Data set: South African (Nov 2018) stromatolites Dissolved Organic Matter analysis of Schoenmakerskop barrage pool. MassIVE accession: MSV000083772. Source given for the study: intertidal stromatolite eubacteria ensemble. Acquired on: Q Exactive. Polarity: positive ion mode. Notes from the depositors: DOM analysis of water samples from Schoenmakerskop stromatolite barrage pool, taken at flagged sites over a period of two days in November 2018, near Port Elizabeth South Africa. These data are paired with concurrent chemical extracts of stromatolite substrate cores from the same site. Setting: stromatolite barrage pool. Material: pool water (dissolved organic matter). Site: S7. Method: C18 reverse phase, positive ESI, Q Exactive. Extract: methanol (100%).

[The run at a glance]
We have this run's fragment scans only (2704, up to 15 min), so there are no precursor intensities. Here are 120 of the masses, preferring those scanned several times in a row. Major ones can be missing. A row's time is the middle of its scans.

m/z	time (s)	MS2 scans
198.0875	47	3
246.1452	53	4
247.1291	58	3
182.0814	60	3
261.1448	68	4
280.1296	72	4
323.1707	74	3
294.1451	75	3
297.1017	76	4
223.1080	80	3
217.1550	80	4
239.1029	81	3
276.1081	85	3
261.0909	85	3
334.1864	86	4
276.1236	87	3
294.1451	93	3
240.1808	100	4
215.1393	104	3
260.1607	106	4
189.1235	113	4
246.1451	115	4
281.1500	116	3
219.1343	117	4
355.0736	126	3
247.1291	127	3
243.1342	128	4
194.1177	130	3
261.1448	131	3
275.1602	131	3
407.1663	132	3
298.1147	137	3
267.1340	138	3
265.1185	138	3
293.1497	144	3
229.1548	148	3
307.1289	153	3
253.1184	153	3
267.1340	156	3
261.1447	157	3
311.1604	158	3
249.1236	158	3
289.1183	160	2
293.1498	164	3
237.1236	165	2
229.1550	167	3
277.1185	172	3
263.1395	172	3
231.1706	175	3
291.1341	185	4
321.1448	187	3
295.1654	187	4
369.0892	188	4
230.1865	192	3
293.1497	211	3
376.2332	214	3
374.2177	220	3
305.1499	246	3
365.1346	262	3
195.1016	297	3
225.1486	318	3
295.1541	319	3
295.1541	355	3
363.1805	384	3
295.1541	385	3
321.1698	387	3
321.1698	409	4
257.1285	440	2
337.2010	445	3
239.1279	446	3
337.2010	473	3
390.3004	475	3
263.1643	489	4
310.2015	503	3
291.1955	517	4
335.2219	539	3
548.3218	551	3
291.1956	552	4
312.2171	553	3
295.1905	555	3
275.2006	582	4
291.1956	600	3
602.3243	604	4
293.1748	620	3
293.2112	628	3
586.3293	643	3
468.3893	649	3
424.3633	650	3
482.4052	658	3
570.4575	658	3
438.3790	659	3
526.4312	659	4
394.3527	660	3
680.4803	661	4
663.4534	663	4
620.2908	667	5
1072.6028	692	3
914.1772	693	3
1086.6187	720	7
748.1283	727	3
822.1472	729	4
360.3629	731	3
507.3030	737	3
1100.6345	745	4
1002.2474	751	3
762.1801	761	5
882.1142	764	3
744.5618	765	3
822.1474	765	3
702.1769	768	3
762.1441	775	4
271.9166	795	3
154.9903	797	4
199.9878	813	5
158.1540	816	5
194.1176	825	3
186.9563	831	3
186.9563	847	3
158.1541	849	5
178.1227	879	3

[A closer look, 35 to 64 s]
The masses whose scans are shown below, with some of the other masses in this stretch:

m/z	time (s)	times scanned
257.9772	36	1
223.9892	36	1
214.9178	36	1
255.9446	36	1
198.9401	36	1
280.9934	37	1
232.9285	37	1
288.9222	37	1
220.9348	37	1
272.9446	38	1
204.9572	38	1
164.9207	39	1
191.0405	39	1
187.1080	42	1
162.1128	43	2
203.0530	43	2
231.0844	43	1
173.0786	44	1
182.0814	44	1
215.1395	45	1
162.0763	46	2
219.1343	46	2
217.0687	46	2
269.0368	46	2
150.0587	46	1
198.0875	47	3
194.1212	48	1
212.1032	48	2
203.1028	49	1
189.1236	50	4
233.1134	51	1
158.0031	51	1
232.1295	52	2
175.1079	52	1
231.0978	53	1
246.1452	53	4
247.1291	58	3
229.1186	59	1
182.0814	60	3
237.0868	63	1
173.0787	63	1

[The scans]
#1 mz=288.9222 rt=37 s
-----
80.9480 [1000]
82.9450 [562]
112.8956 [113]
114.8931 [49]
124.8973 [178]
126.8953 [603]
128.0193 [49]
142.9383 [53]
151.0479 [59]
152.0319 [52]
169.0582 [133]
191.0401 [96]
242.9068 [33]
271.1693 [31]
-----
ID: Reads as inorganic or metal-containing ion.

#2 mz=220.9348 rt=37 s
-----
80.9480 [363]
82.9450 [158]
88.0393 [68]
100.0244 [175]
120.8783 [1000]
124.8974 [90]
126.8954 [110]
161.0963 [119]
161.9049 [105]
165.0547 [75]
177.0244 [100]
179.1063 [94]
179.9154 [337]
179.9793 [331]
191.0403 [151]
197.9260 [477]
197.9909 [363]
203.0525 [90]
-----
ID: Reads as inorganic or metal-containing ion. This scan alone may not settle the call.

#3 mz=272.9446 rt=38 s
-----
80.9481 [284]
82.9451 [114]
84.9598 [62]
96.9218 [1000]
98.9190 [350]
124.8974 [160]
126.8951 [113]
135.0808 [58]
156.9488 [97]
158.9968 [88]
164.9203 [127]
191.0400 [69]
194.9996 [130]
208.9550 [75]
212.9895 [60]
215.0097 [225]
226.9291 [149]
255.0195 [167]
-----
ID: Reads as inorganic or metal-containing ion.

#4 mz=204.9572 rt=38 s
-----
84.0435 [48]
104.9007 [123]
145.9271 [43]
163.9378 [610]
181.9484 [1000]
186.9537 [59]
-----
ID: Reads as inorganic or metal-containing ion. This scan alone may not settle the call.

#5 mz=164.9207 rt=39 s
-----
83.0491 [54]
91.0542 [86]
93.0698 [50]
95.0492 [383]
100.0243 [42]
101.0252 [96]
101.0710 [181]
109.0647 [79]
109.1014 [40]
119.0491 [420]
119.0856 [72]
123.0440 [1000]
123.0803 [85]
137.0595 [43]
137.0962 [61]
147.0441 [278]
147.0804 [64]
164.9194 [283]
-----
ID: Unknown.

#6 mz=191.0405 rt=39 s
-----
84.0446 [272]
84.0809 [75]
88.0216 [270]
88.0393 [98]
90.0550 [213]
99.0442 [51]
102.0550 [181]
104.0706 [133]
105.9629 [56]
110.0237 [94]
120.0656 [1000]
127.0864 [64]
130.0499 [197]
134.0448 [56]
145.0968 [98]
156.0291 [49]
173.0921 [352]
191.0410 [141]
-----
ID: By mass alone: 130.0499 C5H8NO3+, 120.0656 C4H10NO3+.

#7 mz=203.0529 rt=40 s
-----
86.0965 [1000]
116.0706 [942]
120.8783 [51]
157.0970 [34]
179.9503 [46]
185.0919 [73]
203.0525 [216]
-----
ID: No confident match or formula.

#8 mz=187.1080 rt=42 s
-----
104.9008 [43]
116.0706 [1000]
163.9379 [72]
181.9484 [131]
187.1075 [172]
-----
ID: Likely formula C8H14N2O3 ([M+H]+, ion C8H15N2O3+). Class: Carboxylic acids and derivatives.
Structure candidates for C8H14N2O3 [M+H]+, most likely first:
  Alanyl-proline, CC(N)C(=O)N1CCCC1C(=O)O, p=0.44
  1-[2-(methylamino)acetyl]pyrrolidine-2-carboxylic acid, CNCC(=O)N1CCCC1C(=O)O, p=0.09
  something else, p=0.47
Peaks:
  187.1075: C8H15N2O3+ (precursor)
  116.0706: C5H10NO2+ (C3H5NO lost)

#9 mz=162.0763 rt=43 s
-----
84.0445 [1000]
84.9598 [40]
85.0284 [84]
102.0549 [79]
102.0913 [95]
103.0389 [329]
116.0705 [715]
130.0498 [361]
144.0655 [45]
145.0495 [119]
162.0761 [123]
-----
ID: C6H11NO4, seen as [M+H]+. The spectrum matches Glutamic acid gamma methyl ester, COC(=O)CCC(N)C(=O)O (MSI level 2).
Peaks:
  162.0761: C6H12NO4+ (precursor)
  145.0495: C6H9O4+ (NH3 lost)
  144.0655: C6H10NO3+ (H2O lost)
  130.0498: C5H8NO3+ (CH4O lost)
  116.0705: C5H10NO2+ (CH2O2 lost)
  103.0389: C4H7O3+ (C2H5NO lost)
  102.0549: C4H8NO2+ (piece *CCC(N)C(=O)O)
  85.0284: C4H5O2+ (C2H7NO2 lost)
  84.0445: C4H6NO+ (C2H6O3 lost)

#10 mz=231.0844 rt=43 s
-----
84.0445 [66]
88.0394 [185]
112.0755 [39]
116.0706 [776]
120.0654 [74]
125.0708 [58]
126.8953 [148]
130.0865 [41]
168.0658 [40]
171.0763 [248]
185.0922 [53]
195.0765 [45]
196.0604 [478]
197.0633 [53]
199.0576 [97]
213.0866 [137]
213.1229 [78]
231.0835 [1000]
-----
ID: Losses from the precursor: CH4O to 199.0576. By mass alone: 171.0763 C7H11N2O3+, 125.0708 C6H9N2O+, 120.0654 C4H10NO3+, 112.0755 C6H10NO+, 88.0394 C3H6NO2+, 84.0445 C4H6NO+.

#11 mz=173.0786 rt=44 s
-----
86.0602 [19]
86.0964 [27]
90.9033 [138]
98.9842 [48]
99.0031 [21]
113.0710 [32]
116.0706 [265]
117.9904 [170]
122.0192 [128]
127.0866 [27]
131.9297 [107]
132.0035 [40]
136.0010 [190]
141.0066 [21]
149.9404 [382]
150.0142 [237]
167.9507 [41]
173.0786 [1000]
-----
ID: Best ion formula, uncertain: C6H14NaO4+. This spectrum alone may not be enough to confirm it. Some main peaks are unassigned, so the spectrum may be mixed.

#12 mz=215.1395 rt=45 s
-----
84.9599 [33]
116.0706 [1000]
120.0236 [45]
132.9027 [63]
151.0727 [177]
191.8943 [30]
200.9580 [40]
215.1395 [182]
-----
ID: Best ion formula, uncertain: C10H19N2O3+. This spectrum alone may not be enough to confirm it.
Peaks:
  215.1395: C10H19N2O3+ (precursor)
  116.0706: C5H10NO2+ (C5H9NO lost)

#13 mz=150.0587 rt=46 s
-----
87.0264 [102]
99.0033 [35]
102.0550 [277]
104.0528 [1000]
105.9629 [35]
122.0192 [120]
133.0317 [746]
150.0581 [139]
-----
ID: Best structure, with high confidence: Methionine, CSCCC(N)C(=O)O (C5H11NO2S, [M+H]+). Class: Carboxylic acids and derivatives.
Structure candidates for C5H11NO2S [M+H]+, most likely first:
  Methionine, CSCCC(N)C(=O)O, p=0.92
  something else, p=0.08
Peaks:
  150.0581: C5H12NO2S+ (precursor)
  133.0317: C5H9O2S+ (NH3 lost)
  104.0528: C4H10NS+ (CH2O2 lost)
  102.0550: C4H8NO2+ (CH4S lost)
  87.0264: C4H7S+ (CH5NO2 lost)

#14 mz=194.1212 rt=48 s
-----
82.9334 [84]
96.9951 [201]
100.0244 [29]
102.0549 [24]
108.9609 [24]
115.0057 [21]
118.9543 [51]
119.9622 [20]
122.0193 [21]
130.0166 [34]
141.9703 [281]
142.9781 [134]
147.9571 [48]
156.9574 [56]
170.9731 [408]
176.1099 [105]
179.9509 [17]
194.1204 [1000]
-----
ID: Losses from the precursor: H2O to 176.1099.

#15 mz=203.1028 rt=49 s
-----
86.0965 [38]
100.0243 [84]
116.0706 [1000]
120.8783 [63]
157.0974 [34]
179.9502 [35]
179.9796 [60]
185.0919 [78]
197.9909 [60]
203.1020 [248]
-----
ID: [M+CH3CN+H]+ of C6H11NO4; best candidate, uncertain: Glutamic acid gamma methyl ester, COC(=O)CCC(N)C(=O)O. This ion alone may not settle the call.
Peaks:
  203.1020: C8H15N2O4+ (precursor)
  185.0919: C8H13N2O3+ (H2O lost)
  116.0706: C5H10NO2+ (C3H5NO2 lost)

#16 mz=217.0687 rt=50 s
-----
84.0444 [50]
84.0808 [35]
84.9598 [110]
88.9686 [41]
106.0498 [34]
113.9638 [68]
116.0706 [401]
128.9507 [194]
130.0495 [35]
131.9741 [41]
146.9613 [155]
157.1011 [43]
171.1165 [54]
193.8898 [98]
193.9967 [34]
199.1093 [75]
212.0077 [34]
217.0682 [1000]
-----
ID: Best ion formula, uncertain: C7H14NaO6+. This ion alone may not settle the call.

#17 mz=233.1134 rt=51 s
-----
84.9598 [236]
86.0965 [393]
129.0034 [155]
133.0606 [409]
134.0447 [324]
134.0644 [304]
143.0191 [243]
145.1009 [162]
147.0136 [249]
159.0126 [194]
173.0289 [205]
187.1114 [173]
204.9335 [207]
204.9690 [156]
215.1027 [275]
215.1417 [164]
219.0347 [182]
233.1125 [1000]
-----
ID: Likely formula C9H16N2O5 ([M+H]+, ion C9H17N2O5+).

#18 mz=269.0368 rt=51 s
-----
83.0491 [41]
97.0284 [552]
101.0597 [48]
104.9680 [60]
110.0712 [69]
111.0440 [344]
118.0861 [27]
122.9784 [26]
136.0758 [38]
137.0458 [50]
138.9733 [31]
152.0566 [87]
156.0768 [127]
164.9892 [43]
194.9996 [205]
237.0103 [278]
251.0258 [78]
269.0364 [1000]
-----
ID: Losses from the precursor: H2O to 251.0258, CH4O to 237.0103. Ranked ion formulas (unconfirmed): C16H10ClO2+ 0.12.

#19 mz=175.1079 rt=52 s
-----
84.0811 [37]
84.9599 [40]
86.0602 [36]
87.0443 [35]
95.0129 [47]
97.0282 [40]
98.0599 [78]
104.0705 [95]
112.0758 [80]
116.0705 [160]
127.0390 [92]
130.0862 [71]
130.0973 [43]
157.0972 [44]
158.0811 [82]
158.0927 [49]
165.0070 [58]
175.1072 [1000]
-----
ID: Likely formula C7H14N2O3 ([M+H]+, ion C7H15N2O3+).
Peaks:
  175.1072: C7H15N2O3+ (precursor)
  158.0811: C7H12NO3+ (NH3 lost)
  157.0972: C7H13N2O2+ (H2O lost)
  130.0862: C6H12NO2+ (CH3NO lost)
  116.0705: C5H10NO2+ (C2H5NO lost)
  112.0758: C6H10NO+ (CH5NO2 lost)
  104.0705: C4H10NO2+ (C3H5NO lost)
  98.0599: C5H8NO+ (C2H7NO2 lost)
  97.0282: C5H5O2+
  95.0129: C5H3O2+
  87.0443: C4H7O2+ (C3H8N2O lost)
  86.0602: C4H8NO+ (C3H7NO2 lost)
  84.0811: C5H10N+ (C2H5NO3 lost)

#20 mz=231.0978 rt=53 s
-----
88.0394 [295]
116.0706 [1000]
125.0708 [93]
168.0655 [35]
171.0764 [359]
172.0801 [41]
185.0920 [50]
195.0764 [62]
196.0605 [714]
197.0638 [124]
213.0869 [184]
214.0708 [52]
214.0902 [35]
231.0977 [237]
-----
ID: [M+H]+ of C9H14N2O5; a weak lead is Aspartyl-proline, NC(CC(=O)O)C(=O)N1CCCC1C(=O)O or something close to it. Class: Carboxylic acids and derivatives.
Peaks:
  231.0977: C9H15N2O5+ (precursor)
  214.0708: C9H12NO5+ (NH3 lost)
  213.0869: C9H13N2O4+ (H2O lost)
  196.0605: C9H10NO4+ (H2O + NH3 lost)
  195.0764: C9H11N2O3+ (2 H2O lost)
  185.0920: C8H13N2O3+ (CH2O2 lost)
  171.0764: C7H11N2O3+ (C2H4O2 lost)
  125.0708: C6H9N2O+
  116.0706: C5H10NO2+
  88.0394: C3H6NO2+

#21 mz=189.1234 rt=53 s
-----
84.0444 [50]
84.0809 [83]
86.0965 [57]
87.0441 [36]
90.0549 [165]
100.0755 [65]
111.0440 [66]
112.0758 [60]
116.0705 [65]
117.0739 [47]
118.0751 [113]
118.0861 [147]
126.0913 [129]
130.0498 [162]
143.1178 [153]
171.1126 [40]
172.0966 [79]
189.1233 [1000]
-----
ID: Likely formula C8H16N2O3 ([M+H]+, ion C8H17N2O3+).
Peaks:
  189.1233: C8H17N2O3+ (precursor)
  172.0966: C8H14NO3+ (NH3 lost)
  171.1126: C8H15N2O2+ (H2O lost)
  143.1178: C7H15N2O+ (CH2O2 lost)
  130.0498: C5H8NO3+ (C3H9N lost)
  126.0913: C7H12NO+ (CH5NO2 lost)
  118.0861: C5H12NO2+ (C3H5NO lost)
  116.0705: C5H10NO2+ (C3H7NO lost)
  112.0758: C6H10NO+ (C2H7NO2 lost)
  111.0440: C6H7O2+
  100.0755: C5H10NO+ (C3H7NO2 lost)
  90.0549: C3H8NO2+ (C5H9NO lost)
  87.0441: C4H7O2+
  86.0965: C5H12N+
  84.0809: C5H10N+
  84.0444: C4H6NO+

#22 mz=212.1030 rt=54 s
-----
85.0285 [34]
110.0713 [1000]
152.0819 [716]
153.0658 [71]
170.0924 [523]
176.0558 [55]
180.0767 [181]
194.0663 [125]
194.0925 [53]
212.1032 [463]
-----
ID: [M+H]+ of C9H13N3O3, probably methyl (2S)-2-acetamido-3-(1H-imidazol-5-yl)propanoate, COC(=O)C(Cc1cnc[nH]1)NC(C)=O. Class: Carboxylic acids and derivatives.
Structure candidates for C9H13N3O3 [M+H]+, most likely first:
  methyl (2S)-2-acetamido-3-(1H-imidazol-5-yl)propanoate, COC(=O)C(Cc1cnc[nH]1)NC(C)=O, p=0.72
  something else, p=0.28
Peaks:
  212.1032: C9H14N3O3+ (precursor)
  194.0925: C9H12N3O2+ (H2O lost)
  180.0767: C8H10N3O2+ (CH4O lost)
  170.0924: C7H12N3O2+ (C2H2O lost)
  153.0658: C7H9N2O2+ (piece *C(Cc1cnc[nH]1)C(=O)OC)
  152.0819: C7H10N3O+ (piece *C(Cc1cnc[nH]1)NC(C)=O)
  110.0713: C5H8N3+ histidine immonium

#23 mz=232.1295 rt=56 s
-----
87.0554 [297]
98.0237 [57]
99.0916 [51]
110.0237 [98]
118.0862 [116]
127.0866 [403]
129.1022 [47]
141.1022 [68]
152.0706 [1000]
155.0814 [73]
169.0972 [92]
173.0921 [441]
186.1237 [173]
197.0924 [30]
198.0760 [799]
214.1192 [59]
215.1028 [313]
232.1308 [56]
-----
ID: Likely formula C9H17N3O4 ([M+H]+, ion C9H18N3O4+). Class: Carboxylic acids and derivatives.
Structure candidates for C9H17N3O4 [M+H]+, most likely first:
  Asn-Val, CC(C)C(NC(=O)C(N)CC(N)=O)C(=O)O, p=0.32
  something else, p=0.68
Peaks:
  232.1308: C9H18N3O4+ (precursor)
  215.1028: C9H15N2O4+ (NH3 lost)
  214.1192: C9H16N3O3+ (H2O lost)
  186.1237: C8H16N3O2+ (CH2O2 lost)
  173.0921: C7H13N2O3+ (C2H5NO lost)
  169.0972: C8H13N2O2+ (CH5NO2 lost)
  155.0814: C7H11N2O2+ (C2H7NO2 lost)
  152.0706: C8H10NO2+
  141.1022: C7H13N2O+ (C2H5NO3 lost)
  129.1022: C6H13N2O+
  127.0866: C6H11N2O+
  118.0862: C5H12NO2+
  110.0237: C5H4NO2+
  99.0916: C5H11N2+
  98.0237: C4H4NO2+
  87.0554: C3H7N2O+

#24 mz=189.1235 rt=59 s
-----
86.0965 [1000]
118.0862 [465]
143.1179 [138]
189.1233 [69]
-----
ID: Likely formula C8H16N2O3 ([M+H]+, ion C8H17N2O3+). Class: Carboxylic acids and derivatives.
Peaks:
  189.1233: C8H17N2O3+ (precursor)
  143.1179: C7H15N2O+ (CH2O2 lost)
  118.0862: C5H12NO2+ (C3H5NO lost)
  86.0965: C5H12N+

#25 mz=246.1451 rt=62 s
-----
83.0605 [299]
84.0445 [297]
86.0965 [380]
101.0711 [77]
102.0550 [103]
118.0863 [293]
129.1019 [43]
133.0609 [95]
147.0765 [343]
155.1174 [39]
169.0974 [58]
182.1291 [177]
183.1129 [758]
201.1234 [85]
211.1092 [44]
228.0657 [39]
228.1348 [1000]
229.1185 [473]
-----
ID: Likely formula C10H19N3O4 ([M+H]+, ion C10H20N3O4+). Class: Carboxylic acids and derivatives.
Structure candidates for C10H19N3O4 [M+H]+, most likely first:
  Glutaminyl-Valine, CC(C)C(NC(=O)C(N)CCC(N)=O)C(=O)O, p=0.45
  something else, p=0.55
Peaks:
  229.1185: C10H17N2O4+ (NH3 lost)
  228.1348: C10H18N3O3+ (H2O lost)
  201.1234: C9H17N2O3+ (CH3NO lost)
  183.1129: C9H15N2O2+ (CH5NO2 lost)
  182.1291: C9H16N3O+ (CH2O2 + H2O lost)
  169.0974: C8H13N2O2+ (C2H7NO2 lost)
  147.0765: C5H11N2O3+ (C5H9NO lost)
  133.0609: C4H9N2O3+
  129.1019: C6H13N2O+
  118.0863: C5H12NO2+
  102.0550: C4H8NO2+
  101.0711: C4H9N2O+
  86.0965: C5H12N+
  84.0445: C4H6NO+
  83.0605: C4H7N2+

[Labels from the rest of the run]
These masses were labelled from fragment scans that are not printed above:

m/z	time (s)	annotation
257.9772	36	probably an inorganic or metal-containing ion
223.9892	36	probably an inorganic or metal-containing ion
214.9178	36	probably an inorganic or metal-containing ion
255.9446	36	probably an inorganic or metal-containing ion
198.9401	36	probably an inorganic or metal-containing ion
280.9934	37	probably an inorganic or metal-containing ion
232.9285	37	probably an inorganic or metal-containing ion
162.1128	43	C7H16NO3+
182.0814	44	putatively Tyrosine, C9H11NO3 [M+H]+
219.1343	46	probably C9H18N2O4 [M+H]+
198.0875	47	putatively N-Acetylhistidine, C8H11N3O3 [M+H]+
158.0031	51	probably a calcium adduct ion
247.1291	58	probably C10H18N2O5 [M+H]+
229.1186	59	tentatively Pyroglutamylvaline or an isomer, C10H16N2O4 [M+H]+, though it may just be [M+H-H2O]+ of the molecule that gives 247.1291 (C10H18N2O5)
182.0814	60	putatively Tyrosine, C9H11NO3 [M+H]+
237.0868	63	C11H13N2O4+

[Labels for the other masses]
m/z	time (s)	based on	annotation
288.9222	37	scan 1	probably an inorganic or metal-containing ion
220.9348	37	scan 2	probably an inorganic or metal-containing ion
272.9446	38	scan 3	probably an inorganic or metal-containing ion
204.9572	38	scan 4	probably an inorganic or metal-containing ion
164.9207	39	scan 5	unlabelled
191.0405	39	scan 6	unlabelled
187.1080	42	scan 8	probably C8H14N2O3 [M+H]+
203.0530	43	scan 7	unlabelled
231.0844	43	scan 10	unlabelled
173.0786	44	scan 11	tentatively C6H14NaO4+ (the spectrum may be mixed)
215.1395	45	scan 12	tentatively C10H19N2O3+
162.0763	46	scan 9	putatively Glutamic acid gamma methyl ester, C6H11NO4 [M+H]+
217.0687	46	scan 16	tentatively C7H14NaO6+
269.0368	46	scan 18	unlabelled
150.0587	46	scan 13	Methionine, C5H11NO2S [M+H]+
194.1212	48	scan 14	unlabelled
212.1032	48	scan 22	likely methyl (2S)-2-acetamido-3-(1H-imidazol-5-yl)propanoate, C9H13N3O3 [M+H]+
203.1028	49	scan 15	tentatively Glutamic acid gamma methyl ester, C6H11NO4 [M+CH3CN+H]+
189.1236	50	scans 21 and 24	probably C8H16N2O3 [M+H]+
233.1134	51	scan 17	probably C9H16N2O5 [M+H]+
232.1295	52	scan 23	probably C9H17N3O4 [M+H]+
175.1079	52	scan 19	probably C7H14N2O3 [M+H]+
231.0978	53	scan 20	tentatively Aspartyl-proline or an isomer, C9H14N2O5 [M+H]+
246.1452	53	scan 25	probably C10H19N3O4 [M+H]+
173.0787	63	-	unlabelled